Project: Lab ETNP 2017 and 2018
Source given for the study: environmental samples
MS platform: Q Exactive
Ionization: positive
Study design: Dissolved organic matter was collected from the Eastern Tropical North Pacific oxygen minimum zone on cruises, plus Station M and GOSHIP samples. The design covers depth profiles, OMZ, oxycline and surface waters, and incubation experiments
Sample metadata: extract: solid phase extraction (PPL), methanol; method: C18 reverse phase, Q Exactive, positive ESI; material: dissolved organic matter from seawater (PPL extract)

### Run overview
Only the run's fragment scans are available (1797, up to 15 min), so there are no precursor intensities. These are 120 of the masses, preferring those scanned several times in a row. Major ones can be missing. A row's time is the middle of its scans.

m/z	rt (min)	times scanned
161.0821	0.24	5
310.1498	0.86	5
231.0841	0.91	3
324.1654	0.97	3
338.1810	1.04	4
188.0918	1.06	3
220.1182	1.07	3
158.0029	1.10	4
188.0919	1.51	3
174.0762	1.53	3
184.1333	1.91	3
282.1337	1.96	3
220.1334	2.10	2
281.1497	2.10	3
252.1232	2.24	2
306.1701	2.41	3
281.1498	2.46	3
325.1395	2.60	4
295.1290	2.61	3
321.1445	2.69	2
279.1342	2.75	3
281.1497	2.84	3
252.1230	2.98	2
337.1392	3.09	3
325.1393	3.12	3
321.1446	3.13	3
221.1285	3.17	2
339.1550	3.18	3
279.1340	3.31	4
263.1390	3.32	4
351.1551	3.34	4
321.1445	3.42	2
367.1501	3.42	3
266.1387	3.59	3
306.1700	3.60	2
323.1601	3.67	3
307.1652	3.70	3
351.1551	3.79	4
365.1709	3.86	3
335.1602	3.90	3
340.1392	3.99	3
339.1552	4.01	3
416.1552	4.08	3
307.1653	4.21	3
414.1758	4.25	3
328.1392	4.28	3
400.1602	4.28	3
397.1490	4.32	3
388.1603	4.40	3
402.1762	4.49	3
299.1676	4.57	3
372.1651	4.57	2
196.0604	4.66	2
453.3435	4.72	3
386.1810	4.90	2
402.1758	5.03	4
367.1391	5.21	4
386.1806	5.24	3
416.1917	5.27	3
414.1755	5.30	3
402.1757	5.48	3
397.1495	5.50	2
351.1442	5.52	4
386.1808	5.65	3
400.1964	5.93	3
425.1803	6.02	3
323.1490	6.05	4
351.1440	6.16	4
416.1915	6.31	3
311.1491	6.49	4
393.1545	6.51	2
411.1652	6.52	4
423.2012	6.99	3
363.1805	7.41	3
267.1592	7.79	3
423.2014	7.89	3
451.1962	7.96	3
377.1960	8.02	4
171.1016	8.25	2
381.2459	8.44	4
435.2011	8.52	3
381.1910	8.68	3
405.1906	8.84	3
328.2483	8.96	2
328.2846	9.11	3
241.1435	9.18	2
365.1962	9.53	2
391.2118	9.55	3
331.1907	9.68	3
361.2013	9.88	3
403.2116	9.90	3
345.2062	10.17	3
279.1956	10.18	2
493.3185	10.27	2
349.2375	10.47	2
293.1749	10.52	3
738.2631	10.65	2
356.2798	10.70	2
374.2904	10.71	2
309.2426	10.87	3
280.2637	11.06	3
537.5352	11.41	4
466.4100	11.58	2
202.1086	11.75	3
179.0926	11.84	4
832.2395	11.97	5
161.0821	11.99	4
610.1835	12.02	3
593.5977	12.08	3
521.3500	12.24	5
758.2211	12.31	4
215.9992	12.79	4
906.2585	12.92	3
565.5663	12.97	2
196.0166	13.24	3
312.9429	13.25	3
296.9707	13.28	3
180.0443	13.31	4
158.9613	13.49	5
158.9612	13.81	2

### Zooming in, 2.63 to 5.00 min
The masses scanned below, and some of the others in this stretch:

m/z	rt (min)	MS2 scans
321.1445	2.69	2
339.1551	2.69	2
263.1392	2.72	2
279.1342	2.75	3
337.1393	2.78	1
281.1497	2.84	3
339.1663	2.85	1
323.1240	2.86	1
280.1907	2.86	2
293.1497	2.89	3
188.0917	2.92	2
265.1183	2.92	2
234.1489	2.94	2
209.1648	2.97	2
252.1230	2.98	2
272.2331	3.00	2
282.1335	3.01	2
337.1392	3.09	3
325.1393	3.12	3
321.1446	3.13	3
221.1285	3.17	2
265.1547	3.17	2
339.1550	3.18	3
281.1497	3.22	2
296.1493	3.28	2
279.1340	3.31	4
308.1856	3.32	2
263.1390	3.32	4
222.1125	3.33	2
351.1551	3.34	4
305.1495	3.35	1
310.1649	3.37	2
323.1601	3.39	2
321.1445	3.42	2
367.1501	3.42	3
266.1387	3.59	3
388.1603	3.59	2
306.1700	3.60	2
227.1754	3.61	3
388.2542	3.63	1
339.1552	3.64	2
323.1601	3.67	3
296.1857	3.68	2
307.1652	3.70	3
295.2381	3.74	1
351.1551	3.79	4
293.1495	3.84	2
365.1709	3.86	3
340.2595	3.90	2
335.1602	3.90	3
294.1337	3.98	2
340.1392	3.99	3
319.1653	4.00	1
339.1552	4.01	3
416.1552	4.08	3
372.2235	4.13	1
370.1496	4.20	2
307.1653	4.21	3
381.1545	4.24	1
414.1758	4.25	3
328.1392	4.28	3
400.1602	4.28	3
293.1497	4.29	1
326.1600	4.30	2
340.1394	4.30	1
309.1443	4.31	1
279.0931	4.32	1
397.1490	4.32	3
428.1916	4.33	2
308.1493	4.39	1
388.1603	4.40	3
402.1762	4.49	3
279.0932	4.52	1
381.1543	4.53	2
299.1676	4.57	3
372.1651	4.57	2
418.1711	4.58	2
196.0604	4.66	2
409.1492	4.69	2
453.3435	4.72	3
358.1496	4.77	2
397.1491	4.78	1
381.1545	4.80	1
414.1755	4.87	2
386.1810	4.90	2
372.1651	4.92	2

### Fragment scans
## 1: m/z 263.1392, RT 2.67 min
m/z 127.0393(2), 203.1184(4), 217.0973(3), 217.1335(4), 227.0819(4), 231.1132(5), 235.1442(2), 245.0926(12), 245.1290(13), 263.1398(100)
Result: The ion is C14H19N2O3+. Confidence 0.99.
Peak formulas, by exact mass:
  127.0393 C6H7O3+ (C8H12N2 lost)
  203.1184 C12H15N2O+ (C2H4O2 lost)
  217.0973 C12H13N2O2+ (C2H6O lost)
  217.1335 C13H17N2O+ (CH2O2 lost)
  231.1132 C13H15N2O2+ (CH4O lost)
  235.1442 C13H19N2O2+ (CO lost)
  245.1290 C14H17N2O2+ (H2O lost)
  263.1398 C14H19N2O3+ (precursor)

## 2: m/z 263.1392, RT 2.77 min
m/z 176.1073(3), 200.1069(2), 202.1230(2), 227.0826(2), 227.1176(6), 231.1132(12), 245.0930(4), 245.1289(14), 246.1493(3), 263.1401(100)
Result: The ion is C14H19N2O3+. Confidence 0.99.
Peak formulas, by exact mass:
  176.1073 C11H14NO+ (C3H5NO2 lost)
  200.1069 C13H14NO+ (CH5NO2 lost)
  202.1230 C13H16NO+ (CH3NO2 lost)
  227.1176 C14H15N2O+ (2 H2O lost)
  231.1132 C13H15N2O2+ (CH4O lost)
  245.1289 C14H17N2O2+ (H2O lost)
  263.1401 C14H19N2O3+ (precursor)

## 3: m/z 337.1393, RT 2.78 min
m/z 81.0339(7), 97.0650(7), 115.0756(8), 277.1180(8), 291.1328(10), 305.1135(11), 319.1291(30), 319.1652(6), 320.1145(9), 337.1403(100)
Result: The ion is C16H21N2O6+. Confidence 0.95.
Peak formulas, by exact mass:
  81.0339 C5H5O+
  97.0650 C6H9O+
  115.0756 C6H11O2+
  277.1180 C14H17N2O4+ (C2H4O2 lost)
  291.1328 C15H19N2O4+ (CH2O2 lost)
  305.1135 C15H17N2O5+ (CH4O lost)
  319.1291 C16H19N2O5+ (H2O lost)
  320.1145 C16H18NO6+ (NH3 lost)
  337.1403 C16H21N2O6+ (precursor)

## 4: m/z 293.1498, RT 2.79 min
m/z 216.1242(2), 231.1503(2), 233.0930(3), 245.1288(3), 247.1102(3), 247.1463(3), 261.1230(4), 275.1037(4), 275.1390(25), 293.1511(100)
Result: The ion is C15H21N2O4+. Possibly formed in the source. Confidence 0.98.
Peak formulas, by exact mass:
  231.1503 C14H19N2O+ (CH2O3 lost)
  233.0930 C12H13N2O3+ (C3H8O lost)
  245.1288 C14H17N2O2+ (CH4O2 lost)
  261.1230 C14H17N2O3+ (CH4O lost)
  275.1390 C15H19N2O3+ (H2O lost)
  293.1511 C15H21N2O4+ (precursor)

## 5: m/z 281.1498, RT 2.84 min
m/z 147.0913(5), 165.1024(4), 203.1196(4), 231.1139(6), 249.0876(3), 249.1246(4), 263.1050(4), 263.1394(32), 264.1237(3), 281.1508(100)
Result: The ion is C14H21N2O4+. Confidence 0.96.
Peak formulas, by exact mass:
  147.0913 C9H11N2+ (C5H10O4 lost)
  165.1024 C9H13N2O+ (C5H8O3 lost)
  231.1139 C13H15N2O2+
  249.1246 C13H17N2O3+ (CH4O lost)
  263.1394 C14H19N2O3+ (H2O lost)
  264.1237 C14H18NO4+ (NH3 lost)
  281.1508 C14H21N2O4+ (precursor)

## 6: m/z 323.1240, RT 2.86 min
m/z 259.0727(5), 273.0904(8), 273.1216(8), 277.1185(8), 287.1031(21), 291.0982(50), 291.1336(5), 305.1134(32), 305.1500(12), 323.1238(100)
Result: Best ion formula, uncertain: C15H19N2O6+. Confidence 0.53.
Peak formulas, by exact mass:
  259.0727 C13H11N2O4+
  277.1185 C14H17N2O4+ (CH2O2 lost)
  287.1031 C15H15N2O4+ (2 H2O lost)
  291.0982 C14H15N2O5+ (CH4O lost)
  305.1134 C15H17N2O5+ (H2O lost)
  323.1238 C15H19N2O6+ (precursor)

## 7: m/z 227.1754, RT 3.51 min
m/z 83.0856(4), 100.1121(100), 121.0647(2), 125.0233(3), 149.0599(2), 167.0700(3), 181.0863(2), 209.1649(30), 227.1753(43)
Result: The ion is C12H23N2O2+. Confidence 1.00.
Peak formulas, by exact mass:
  83.0856 C6H11+ (C6H12N2O2 lost)
  100.1121 C6H14N+ (C6H9NO2 lost)
  209.1649 C12H21N2O+ (H2O lost)
  227.1753 C12H23N2O2+ (precursor)

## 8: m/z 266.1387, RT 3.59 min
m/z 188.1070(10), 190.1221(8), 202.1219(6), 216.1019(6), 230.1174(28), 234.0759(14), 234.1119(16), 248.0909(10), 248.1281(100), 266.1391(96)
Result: The ion is C14H20NO4+. Confidence 1.00.
Peak formulas, by exact mass:
  188.1070 C12H14NO+ (C2H6O3 lost)
  190.1221 C12H16NO+ (C2H4O3 lost)
  202.1219 C13H16NO+ (CH2O2 + H2O lost)
  216.1019 C13H14NO2+
  230.1174 C14H16NO2+ (2 H2O lost)
  234.1119 C13H16NO3+ (CH4O lost)
  248.1281 C14H18NO3+ (H2O lost)
  266.1391 C14H20NO4+ (precursor)

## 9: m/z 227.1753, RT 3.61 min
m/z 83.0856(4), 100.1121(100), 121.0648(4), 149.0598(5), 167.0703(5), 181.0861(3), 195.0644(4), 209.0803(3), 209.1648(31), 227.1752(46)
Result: The ion is C12H23N2O2+. Confidence 1.00.
Peak formulas, by exact mass:
  83.0856 C6H11+ (C6H12N2O2 lost)
  100.1121 C6H14N+ (C6H9NO2 lost)
  209.1648 C12H21N2O+ (H2O lost)
  227.1752 C12H23N2O2+ (precursor)

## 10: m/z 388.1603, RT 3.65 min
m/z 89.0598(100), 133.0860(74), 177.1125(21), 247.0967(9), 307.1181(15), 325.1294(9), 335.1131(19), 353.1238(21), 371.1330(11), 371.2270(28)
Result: Ion C17H26NO9+, likely [M+NH4]+ of C17H22O9; structure open. Confidence 0.82.
Peak formulas, by exact mass:
  89.0598 C4H9O2+
  133.0860 C6H13O3+
  177.1125 C8H17O4+
  247.0967 C14H15O4+
  307.1181 C16H19O6+
  325.1294 C16H21O7+ (CH5NO2 lost)
  335.1131 C17H19O7+ (2 H2O + NH3 lost)
  353.1238 C17H21O8+ (H2O + NH3 lost)
  371.1330 C17H23O9+ (NH3 lost)

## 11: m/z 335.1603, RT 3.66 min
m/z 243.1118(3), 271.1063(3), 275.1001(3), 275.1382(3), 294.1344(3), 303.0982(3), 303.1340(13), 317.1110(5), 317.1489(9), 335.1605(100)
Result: The ion is C17H23N2O5+. Confidence 0.97.
Peak formulas, by exact mass:
  243.1118 C14H15N2O2+ (C3H8O3 lost)
  275.1382 C15H19N2O3+ (C2H4O2 lost)
  294.1344 C15H20NO5+ (C2H3N lost)
  303.1340 C16H19N2O4+ (CH4O lost)
  317.1489 C17H21N2O4+ (H2O lost)
  335.1605 C17H23N2O5+ (precursor)

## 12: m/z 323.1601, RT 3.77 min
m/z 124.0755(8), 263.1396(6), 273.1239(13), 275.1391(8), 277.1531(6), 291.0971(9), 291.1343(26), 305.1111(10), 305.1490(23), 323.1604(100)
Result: Best ion formula, uncertain: C16H23N2O5+. Confidence 0.64.
Peak formulas, by exact mass:
  124.0755 C7H10NO+ (C9H13NO4 lost)
  263.1396 C14H19N2O3+ (C2H4O2 lost)
  273.1239 C15H17N2O3+
  275.1391 C15H19N2O3+ (CH4O2 lost)
  291.1343 C15H19N2O4+ (CH4O lost)
  305.1490 C16H21N2O4+ (H2O lost)
  323.1604 C16H23N2O5+ (precursor)

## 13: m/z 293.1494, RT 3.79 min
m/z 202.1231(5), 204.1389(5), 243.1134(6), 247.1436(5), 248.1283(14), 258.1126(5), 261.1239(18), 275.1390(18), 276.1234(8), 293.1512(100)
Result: The ion is C15H21N2O4+. Confidence 0.99.
Peak formulas, by exact mass:
  202.1231 C13H16NO+ (C2H5NO3 lost)
  204.1389 C13H18NO+ (C2H3NO3 lost)
  243.1134 C14H15N2O2+
  247.1436 C14H19N2O2+ (CH2O2 lost)
  248.1283 C14H18NO3+ (CH3NO lost)
  258.1126 C15H16NO3+ (H2O + NH3 lost)
  261.1239 C14H17N2O3+ (CH4O lost)
  275.1390 C15H19N2O3+ (H2O lost)
  276.1234 C15H18NO4+ (NH3 lost)
  293.1512 C15H21N2O4+ (precursor)

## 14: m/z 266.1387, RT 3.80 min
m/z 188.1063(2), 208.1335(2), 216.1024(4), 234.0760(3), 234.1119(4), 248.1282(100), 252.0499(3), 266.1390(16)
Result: The ion is C14H20NO4+. Confidence 1.00.
Peak formulas, by exact mass:
  248.1282 C14H18NO3+ (H2O lost)
  266.1390 C14H20NO4+ (precursor)

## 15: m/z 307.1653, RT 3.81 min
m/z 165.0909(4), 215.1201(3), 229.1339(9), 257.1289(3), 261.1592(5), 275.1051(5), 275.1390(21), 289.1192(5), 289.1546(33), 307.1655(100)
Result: The ion is C16H23N2O4+. Confidence 0.99.
Peak formulas, by exact mass:
  165.0909 C10H13O2+ (C6H10N2O2 lost)
  229.1339 C14H17N2O+ (C2H6O3 lost)
  257.1289 C15H17N2O2+
  261.1592 C15H21N2O2+ (CH2O2 lost)
  275.1390 C15H19N2O3+ (CH4O lost)
  289.1546 C16H21N2O3+ (H2O lost)
  307.1655 C16H23N2O4+ (precursor)

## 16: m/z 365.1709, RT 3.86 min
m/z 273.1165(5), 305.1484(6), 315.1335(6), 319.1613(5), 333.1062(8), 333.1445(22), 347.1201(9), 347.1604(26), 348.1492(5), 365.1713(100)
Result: The ion is C18H25N2O6+. Confidence 0.91.
Peak formulas, by exact mass:
  305.1484 C16H21N2O4+ (C2H4O2 lost)
  315.1335 C17H19N2O4+
  333.1445 C17H21N2O5+ (CH4O lost)
  347.1604 C18H23N2O5+ (H2O lost)
  365.1713 C18H25N2O6+ (precursor)

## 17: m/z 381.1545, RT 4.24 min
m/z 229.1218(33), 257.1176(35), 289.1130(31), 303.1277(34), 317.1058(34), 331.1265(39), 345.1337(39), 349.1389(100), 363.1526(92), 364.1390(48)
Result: Best ion formula, uncertain: C19H25O8+. Confidence 0.69.
Peak formulas, by exact mass:
  229.1218 C15H17O2+ (C4H8O6 lost)
  257.1176 C16H17O3+ (C3H8O5 lost)
  345.1337 C19H21O6+ (2 H2O lost)
Ranked candidates for C19H24O8 [M+H]+:
  3,15-Diacetyldeoxynivalenol, CC(=O)OCC12C(C=C(C)C(=O)C1O)OC1C(OC(C)=O)CC2(C)C12CO2, p=0.13
  8-Oxodiacetoxyscirpenol, CC(=O)OCC12CC(=O)C(C)=CC1OC1C(O)C(OC(C)=O)C2(C)C12CO2, p=0.09
  CC(=O)OCC12C(C=C(C)C(=O)C1O)OC1C(O)C(C(C)=O)C2(C)C12CO2, p=0.08
  CC(=O)OCC12C(C=C(C)C(=O)C1O)OC1CC(OC(C)=O)C2(C)C12CO2, p=0.03
  none of these, p=0.67

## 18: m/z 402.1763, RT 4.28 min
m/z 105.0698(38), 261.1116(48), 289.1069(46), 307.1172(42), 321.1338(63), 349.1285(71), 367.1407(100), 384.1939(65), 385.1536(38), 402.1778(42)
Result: Ion C18H28NO9+, likely [M+NH4]+ of C18H24O9; structure open. Confidence 0.97.
Peak formulas, by exact mass:
  105.0698 C8H9+
  261.1116 C15H17O4+
  289.1069 C16H17O5+
  307.1172 C16H19O6+
  321.1338 C17H21O6+
  349.1285 C18H21O7+ (2 H2O + NH3 lost)
  367.1407 C18H23O8+ (H2O + NH3 lost)
  402.1778 C18H28NO9+ (precursor)

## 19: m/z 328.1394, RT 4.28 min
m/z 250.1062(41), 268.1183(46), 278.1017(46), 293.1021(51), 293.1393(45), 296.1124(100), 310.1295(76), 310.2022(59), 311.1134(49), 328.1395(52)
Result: Ion C15H22NO7+, likely [M+H]+ of C15H21NO7; structure open. Confidence 0.88.
Peak formulas, by exact mass:
  268.1183 C13H18NO5+ (C2H4O2 lost)
  278.1017 C14H16NO5+
  293.1021 C15H17O6+ (H2O + NH3 lost)
  296.1124 C14H18NO6+ (CH4O lost)
  310.1295 C15H20NO6+ (H2O lost)
  311.1134 C15H19O7+ (NH3 lost)
  328.1395 C15H22NO7+ (precursor)

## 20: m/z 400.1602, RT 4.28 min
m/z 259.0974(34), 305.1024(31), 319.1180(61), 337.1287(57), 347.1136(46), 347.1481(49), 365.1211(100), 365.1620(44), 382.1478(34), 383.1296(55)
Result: The ion is C18H26NO9+. Confidence 1.00.
Peak formulas, by exact mass:
  259.0974 C15H15O4+
  305.1024 C16H17O6+
  319.1180 C17H19O6+
  337.1287 C17H21O7+ (CH5NO2 lost)
  347.1136 C18H19O7+ (2 H2O + NH3 lost)

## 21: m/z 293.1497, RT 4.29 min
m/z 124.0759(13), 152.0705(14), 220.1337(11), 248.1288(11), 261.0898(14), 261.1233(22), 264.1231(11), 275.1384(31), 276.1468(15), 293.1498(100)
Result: The ion is C15H21N2O4+. Confidence 0.93.
Peak formulas, by exact mass:
  124.0759 C7H10NO+ (C8H11NO3 lost)
  152.0705 C8H10NO2+ (C7H11NO2 lost)
  220.1337 C13H18NO2+ (C2H3NO2 lost)
  248.1288 C14H18NO3+ (CH3NO lost)
  261.1233 C14H17N2O3+ (CH4O lost)
  264.1231 C14H18NO4+ (CH3N lost)
  275.1384 C15H19N2O3+ (H2O lost)
  276.1468 C15H20N2O3+•
  293.1498 C15H21N2O4+ (precursor)
Ranked candidates for C15H20N2O4 [M+H]+:
  Bripiodionen, CC(C)C1OC(=C2C(=O)C(CC(N)=O)N=C2O)C=CC1C, p=0.19
  none of these, p=0.81

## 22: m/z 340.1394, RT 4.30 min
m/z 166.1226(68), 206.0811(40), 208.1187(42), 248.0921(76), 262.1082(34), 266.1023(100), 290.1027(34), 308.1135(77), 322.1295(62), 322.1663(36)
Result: The ion is C16H22NO7+. Confidence 1.00.
Peak formulas, by exact mass:
  166.1226 C10H16NO+ (C6H6O6 lost)
  206.0811 C11H12NO3+ (C5H10O4 lost)
  208.1187 C8H18NO5+ (C8H4O2 lost)
  248.0921 C13H14NO4+ (C3H8O3 lost)
  262.1082 C14H16NO4+ (C2H6O3 lost)
  266.1023 C13H16NO5+ (C3H6O2 lost)
  290.1027 C15H16NO5+
  308.1135 C15H18NO6+ (CH4O lost)
  322.1295 C16H20NO6+ (H2O lost)

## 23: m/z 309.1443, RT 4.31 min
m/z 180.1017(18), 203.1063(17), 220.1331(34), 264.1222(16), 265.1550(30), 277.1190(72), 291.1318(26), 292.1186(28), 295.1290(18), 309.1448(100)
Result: The ion is C15H21N2O5+. Confidence 0.99.
Peak formulas, by exact mass:
  180.1017 C10H14NO2+ (C5H7NO3 lost)
  203.1063 C13H15O2+ (C2H6N2O3 lost)
  220.1331 C13H18NO2+ (C2H3NO3 lost)
  264.1222 C14H18NO4+ (CH3NO lost)
  265.1550 C14H21N2O3+ (CO2 lost)
  277.1190 C14H17N2O4+ (CH4O lost)
  292.1186 C15H18NO5+ (NH3 lost)
  295.1290 C14H19N2O5+ (CH2 lost)
  309.1448 C15H21N2O5+ (precursor)

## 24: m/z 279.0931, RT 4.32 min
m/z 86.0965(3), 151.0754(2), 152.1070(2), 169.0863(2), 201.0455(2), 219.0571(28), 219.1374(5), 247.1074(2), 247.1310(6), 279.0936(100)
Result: Small ions: 86.0965 C5H12N+.

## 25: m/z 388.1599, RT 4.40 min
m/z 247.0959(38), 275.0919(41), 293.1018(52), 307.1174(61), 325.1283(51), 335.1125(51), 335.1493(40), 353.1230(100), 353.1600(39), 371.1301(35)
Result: Ion C17H26NO9+, likely [M+NH4]+ of C17H22O9; structure open. Confidence 0.97. Class: Prenol lipids.
Peak formulas, by exact mass:
  247.0959 C14H15O4+
  275.0919 C15H15O5+
  293.1018 C15H17O6+
  307.1174 C16H19O6+
  325.1283 C16H21O7+ (CH5NO2 lost)
  335.1125 C17H19O7+ (2 H2O + NH3 lost)
  353.1230 C17H21O8+ (H2O + NH3 lost)

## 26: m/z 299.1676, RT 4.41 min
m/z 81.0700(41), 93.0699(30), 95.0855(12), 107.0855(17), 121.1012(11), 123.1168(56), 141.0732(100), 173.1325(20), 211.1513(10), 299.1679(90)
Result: Best ion formula, uncertain: C16H27O3S+. A better scan would help confirm this. Confidence 0.74.
Peak formulas, by exact mass:
  81.0700 C6H9+
  93.0699 C7H9+
  95.0855 C7H11+
  107.0855 C8H11+ (C8H16O3S lost)
  121.1012 C9H13+ (C7H14O3S lost)
  123.1168 C9H15+ (C7H12O3S lost)
  141.0732 C8H13S+ (C8H14O3 lost)
  173.1325 C13H17+
  211.1513 C13H23S+ (C3H4O3 lost)
  299.1679 C16H27O3S+ (precursor)

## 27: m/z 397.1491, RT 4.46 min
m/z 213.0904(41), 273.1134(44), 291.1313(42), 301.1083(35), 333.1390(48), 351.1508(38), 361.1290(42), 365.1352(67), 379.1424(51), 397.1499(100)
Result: Ion C19H25O9+, likely [M+H]+ of C19H24O9; structure open. Confidence 0.94.
Peak formulas, by exact mass:
  213.0904 C14H13O2+ (C5H12O7 lost)
  273.1134 C16H17O4+ (C3H8O5 lost)
  301.1083 C17H17O5+
  361.1290 C19H21O7+ (2 H2O lost)
  397.1499 C19H25O9+ (precursor)

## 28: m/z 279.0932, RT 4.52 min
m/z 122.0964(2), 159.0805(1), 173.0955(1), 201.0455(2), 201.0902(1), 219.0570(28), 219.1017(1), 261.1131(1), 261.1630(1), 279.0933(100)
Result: The ion is C18H16OP+. A better scan would help confirm this.

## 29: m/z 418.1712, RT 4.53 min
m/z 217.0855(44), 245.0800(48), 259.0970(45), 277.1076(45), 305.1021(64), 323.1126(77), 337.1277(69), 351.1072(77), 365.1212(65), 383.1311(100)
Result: Ion C18H28NO10+, likely [M+NH4]+ of C18H24O10; structure open. Confidence 0.91.
Peak formulas, by exact mass:
  217.0855 C13H13O3+
  259.0970 C15H15O4+
  277.1076 C15H17O5+
  305.1021 C16H17O6+
  323.1126 C16H19O7+
  337.1277 C17H21O7+
  351.1072 C17H19O8+

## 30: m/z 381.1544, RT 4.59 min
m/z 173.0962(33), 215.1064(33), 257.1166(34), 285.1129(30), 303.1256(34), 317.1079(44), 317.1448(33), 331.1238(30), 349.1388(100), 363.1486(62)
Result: Unknown.

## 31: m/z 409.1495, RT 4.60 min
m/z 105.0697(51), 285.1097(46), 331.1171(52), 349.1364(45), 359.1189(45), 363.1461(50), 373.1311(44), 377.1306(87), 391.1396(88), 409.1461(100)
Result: Best ion formula, uncertain: C20H25O9+. Confidence 0.89.
Peak formulas, by exact mass:
  105.0697 C8H9+
  331.1171 C18H19O6+ (C2H6O3 lost)
  391.1396 C20H23O8+ (H2O lost)
  409.1461 C20H25O9+ (precursor)

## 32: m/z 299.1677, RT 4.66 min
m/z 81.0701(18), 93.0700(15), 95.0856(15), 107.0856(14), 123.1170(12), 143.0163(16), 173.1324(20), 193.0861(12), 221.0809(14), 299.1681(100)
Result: Best ion formula, uncertain: C16H27O3S+. A better scan would help confirm this. Confidence 0.74.
Peak formulas, by exact mass:
  81.0701 C6H9+
  93.0700 C7H9+
  95.0856 C7H11+
  107.0856 C8H11+ (C8H16O3S lost)
  123.1170 C9H15+ (C7H12O3S lost)
  143.0163 C6H7O2S+ (C10H20O lost)
  173.1324 C13H17+
  193.0861 C11H13O3+
  299.1681 C16H27O3S+ (precursor)

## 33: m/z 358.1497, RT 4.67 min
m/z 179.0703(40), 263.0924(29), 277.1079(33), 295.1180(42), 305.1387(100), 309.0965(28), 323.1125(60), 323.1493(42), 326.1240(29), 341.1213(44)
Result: The ion is C16H24NO8+. Confidence 1.00.
Peak formulas, by exact mass:
  179.0703 C10H11O3+ (C6H13NO5 lost)
  263.0924 C14H15O5+
  277.1079 C15H17O5+
  295.1180 C15H19O6+ (CH5NO2 lost)
  309.0965 C15H17O7+
  323.1125 C16H19O7+ (H2O + NH3 lost)
  326.1240 C15H20NO7+ (CH4O lost)

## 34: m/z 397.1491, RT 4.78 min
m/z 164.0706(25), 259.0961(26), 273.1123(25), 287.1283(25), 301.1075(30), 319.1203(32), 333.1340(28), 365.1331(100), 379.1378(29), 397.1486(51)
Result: Ion C19H25O9+, likely [M+H]+ of C19H24O9; structure open. Confidence 0.91.
Peak formulas, by exact mass:
  259.0961 C15H15O4+ (C4H10O5 lost)
  273.1123 C16H17O4+ (C3H8O5 lost)
  287.1283 C17H19O4+ (C2H6O5 lost)
  301.1075 C17H17O5+
  333.1340 C18H21O6+ (CH2O2 + H2O lost)
  379.1378 C19H23O8+ (H2O lost)
  397.1486 C19H25O9+ (precursor)

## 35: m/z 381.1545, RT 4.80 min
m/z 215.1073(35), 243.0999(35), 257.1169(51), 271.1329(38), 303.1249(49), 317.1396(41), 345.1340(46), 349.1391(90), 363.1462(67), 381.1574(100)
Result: Precursor loses 2 H2O to 345.1340, CH2O2 + H2O to 317.1396.

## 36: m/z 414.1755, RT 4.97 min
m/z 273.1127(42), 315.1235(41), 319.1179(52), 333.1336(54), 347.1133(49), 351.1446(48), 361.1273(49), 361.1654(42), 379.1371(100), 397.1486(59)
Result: Elutes with scan 34, and the two masses fit one molecule, C19H24O9, as [M+H]+ there and [M+NH4]+ here. The ion is then C19H28NO9+.
Peak formulas, by exact mass:
  273.1127 C16H17O4+
  315.1235 C18H19O5+
  319.1179 C17H19O6+
  333.1336 C18H21O6+
  347.1133 C18H19O7+
  351.1446 C18H23O7+ (CH5NO2 lost)
  361.1273 C19H21O7+ (2 H2O + NH3 lost)
  397.1486 C19H25O9+ (NH3 lost)

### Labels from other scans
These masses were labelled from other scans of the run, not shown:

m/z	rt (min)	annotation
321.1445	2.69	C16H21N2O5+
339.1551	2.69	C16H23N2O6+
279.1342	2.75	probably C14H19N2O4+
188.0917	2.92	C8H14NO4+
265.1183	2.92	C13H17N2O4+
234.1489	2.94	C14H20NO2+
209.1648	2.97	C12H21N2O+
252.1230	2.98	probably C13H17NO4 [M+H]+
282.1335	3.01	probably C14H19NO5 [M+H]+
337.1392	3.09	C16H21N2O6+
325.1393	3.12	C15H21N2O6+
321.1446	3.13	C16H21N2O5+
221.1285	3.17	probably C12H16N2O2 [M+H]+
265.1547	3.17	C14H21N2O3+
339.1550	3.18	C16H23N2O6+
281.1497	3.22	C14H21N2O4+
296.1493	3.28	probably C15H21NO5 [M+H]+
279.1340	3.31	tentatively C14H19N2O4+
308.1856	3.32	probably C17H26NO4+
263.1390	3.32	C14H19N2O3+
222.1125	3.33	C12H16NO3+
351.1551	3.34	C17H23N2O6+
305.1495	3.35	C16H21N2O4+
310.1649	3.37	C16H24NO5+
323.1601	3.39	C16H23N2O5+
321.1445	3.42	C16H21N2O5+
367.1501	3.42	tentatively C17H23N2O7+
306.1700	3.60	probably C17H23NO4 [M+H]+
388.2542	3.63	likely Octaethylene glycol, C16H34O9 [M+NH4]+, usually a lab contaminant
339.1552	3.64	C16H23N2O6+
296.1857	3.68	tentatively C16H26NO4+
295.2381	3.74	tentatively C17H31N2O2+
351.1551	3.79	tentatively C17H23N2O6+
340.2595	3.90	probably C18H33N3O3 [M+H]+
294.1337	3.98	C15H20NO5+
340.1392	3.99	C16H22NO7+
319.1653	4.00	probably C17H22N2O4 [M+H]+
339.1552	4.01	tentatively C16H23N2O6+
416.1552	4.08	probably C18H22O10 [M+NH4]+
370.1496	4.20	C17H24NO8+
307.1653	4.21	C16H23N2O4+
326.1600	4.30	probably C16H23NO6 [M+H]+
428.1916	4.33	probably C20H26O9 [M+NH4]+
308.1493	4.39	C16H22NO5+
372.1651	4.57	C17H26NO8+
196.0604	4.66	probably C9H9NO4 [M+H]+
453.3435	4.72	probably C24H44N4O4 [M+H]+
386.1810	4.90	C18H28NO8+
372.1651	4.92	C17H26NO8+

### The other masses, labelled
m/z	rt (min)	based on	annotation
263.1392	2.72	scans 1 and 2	C14H19N2O3+
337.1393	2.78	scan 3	C16H21N2O6+
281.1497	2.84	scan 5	C14H21N2O4+
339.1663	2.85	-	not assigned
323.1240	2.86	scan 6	tentatively C15H19N2O6+
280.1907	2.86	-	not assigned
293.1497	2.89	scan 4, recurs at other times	C15H21N2O4+ (perhaps background, or a peak's tail)
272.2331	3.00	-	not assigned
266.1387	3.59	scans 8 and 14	C14H20NO4+
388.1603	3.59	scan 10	probably C17H22O9 [M+NH4]+
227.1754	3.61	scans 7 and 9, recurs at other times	C12H23N2O2+ (perhaps background, or a peak's tail)
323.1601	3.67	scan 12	tentatively C16H23N2O5+
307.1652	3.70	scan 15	C16H23N2O4+
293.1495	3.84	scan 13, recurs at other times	C15H21N2O4+ (perhaps background, or a peak's tail)
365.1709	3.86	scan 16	C18H25N2O6+
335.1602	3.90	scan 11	C17H23N2O5+
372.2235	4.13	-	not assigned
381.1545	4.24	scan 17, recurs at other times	tentatively C19H25O8+ (perhaps background, or a peak's tail)
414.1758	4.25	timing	probably [M+NH4]+ of the molecule that gives 397.1490 (C19H24O9)
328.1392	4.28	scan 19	probably C15H21NO7 [M+H]+
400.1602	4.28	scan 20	C18H26NO9+
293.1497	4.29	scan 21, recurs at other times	C15H21N2O4+ (perhaps background, or a peak's tail)
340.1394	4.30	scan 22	C16H22NO7+
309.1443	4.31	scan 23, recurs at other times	C15H21N2O5+ (perhaps background, or a peak's tail)
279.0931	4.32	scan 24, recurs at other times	not assigned (perhaps background, or a peak's tail)
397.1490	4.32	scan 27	probably C19H24O9 [M+H]+
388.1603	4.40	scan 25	probably C17H22O9 [M+NH4]+
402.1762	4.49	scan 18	probably C18H24O9 [M+NH4]+
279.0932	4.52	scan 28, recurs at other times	probably C18H16OP+ (perhaps background, or a peak's tail)
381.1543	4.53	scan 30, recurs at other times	not assigned (perhaps background, or a peak's tail)
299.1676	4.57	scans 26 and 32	tentatively C16H27O3S+
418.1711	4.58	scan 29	probably C18H24O10 [M+NH4]+
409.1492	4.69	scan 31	tentatively C20H25O9+
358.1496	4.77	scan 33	C16H24NO8+
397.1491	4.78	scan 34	probably C19H24O9 [M+H]+
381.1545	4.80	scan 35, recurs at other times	not assigned (perhaps background, or a peak's tail)
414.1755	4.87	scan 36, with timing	probably [M+NH4]+ of the molecule that gives 397.1491 (C19H24O9)

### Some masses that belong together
- At 4.32 min, 2 masses probably come from one molecule, C19H24O9: 397.1490 [M+H]+ and 414.1758 [M+NH4]+.
- At 4.78 min, 2 masses probably come from one molecule, C19H24O9: 397.1491 [M+H]+ and 414.1755 [M+NH4]+.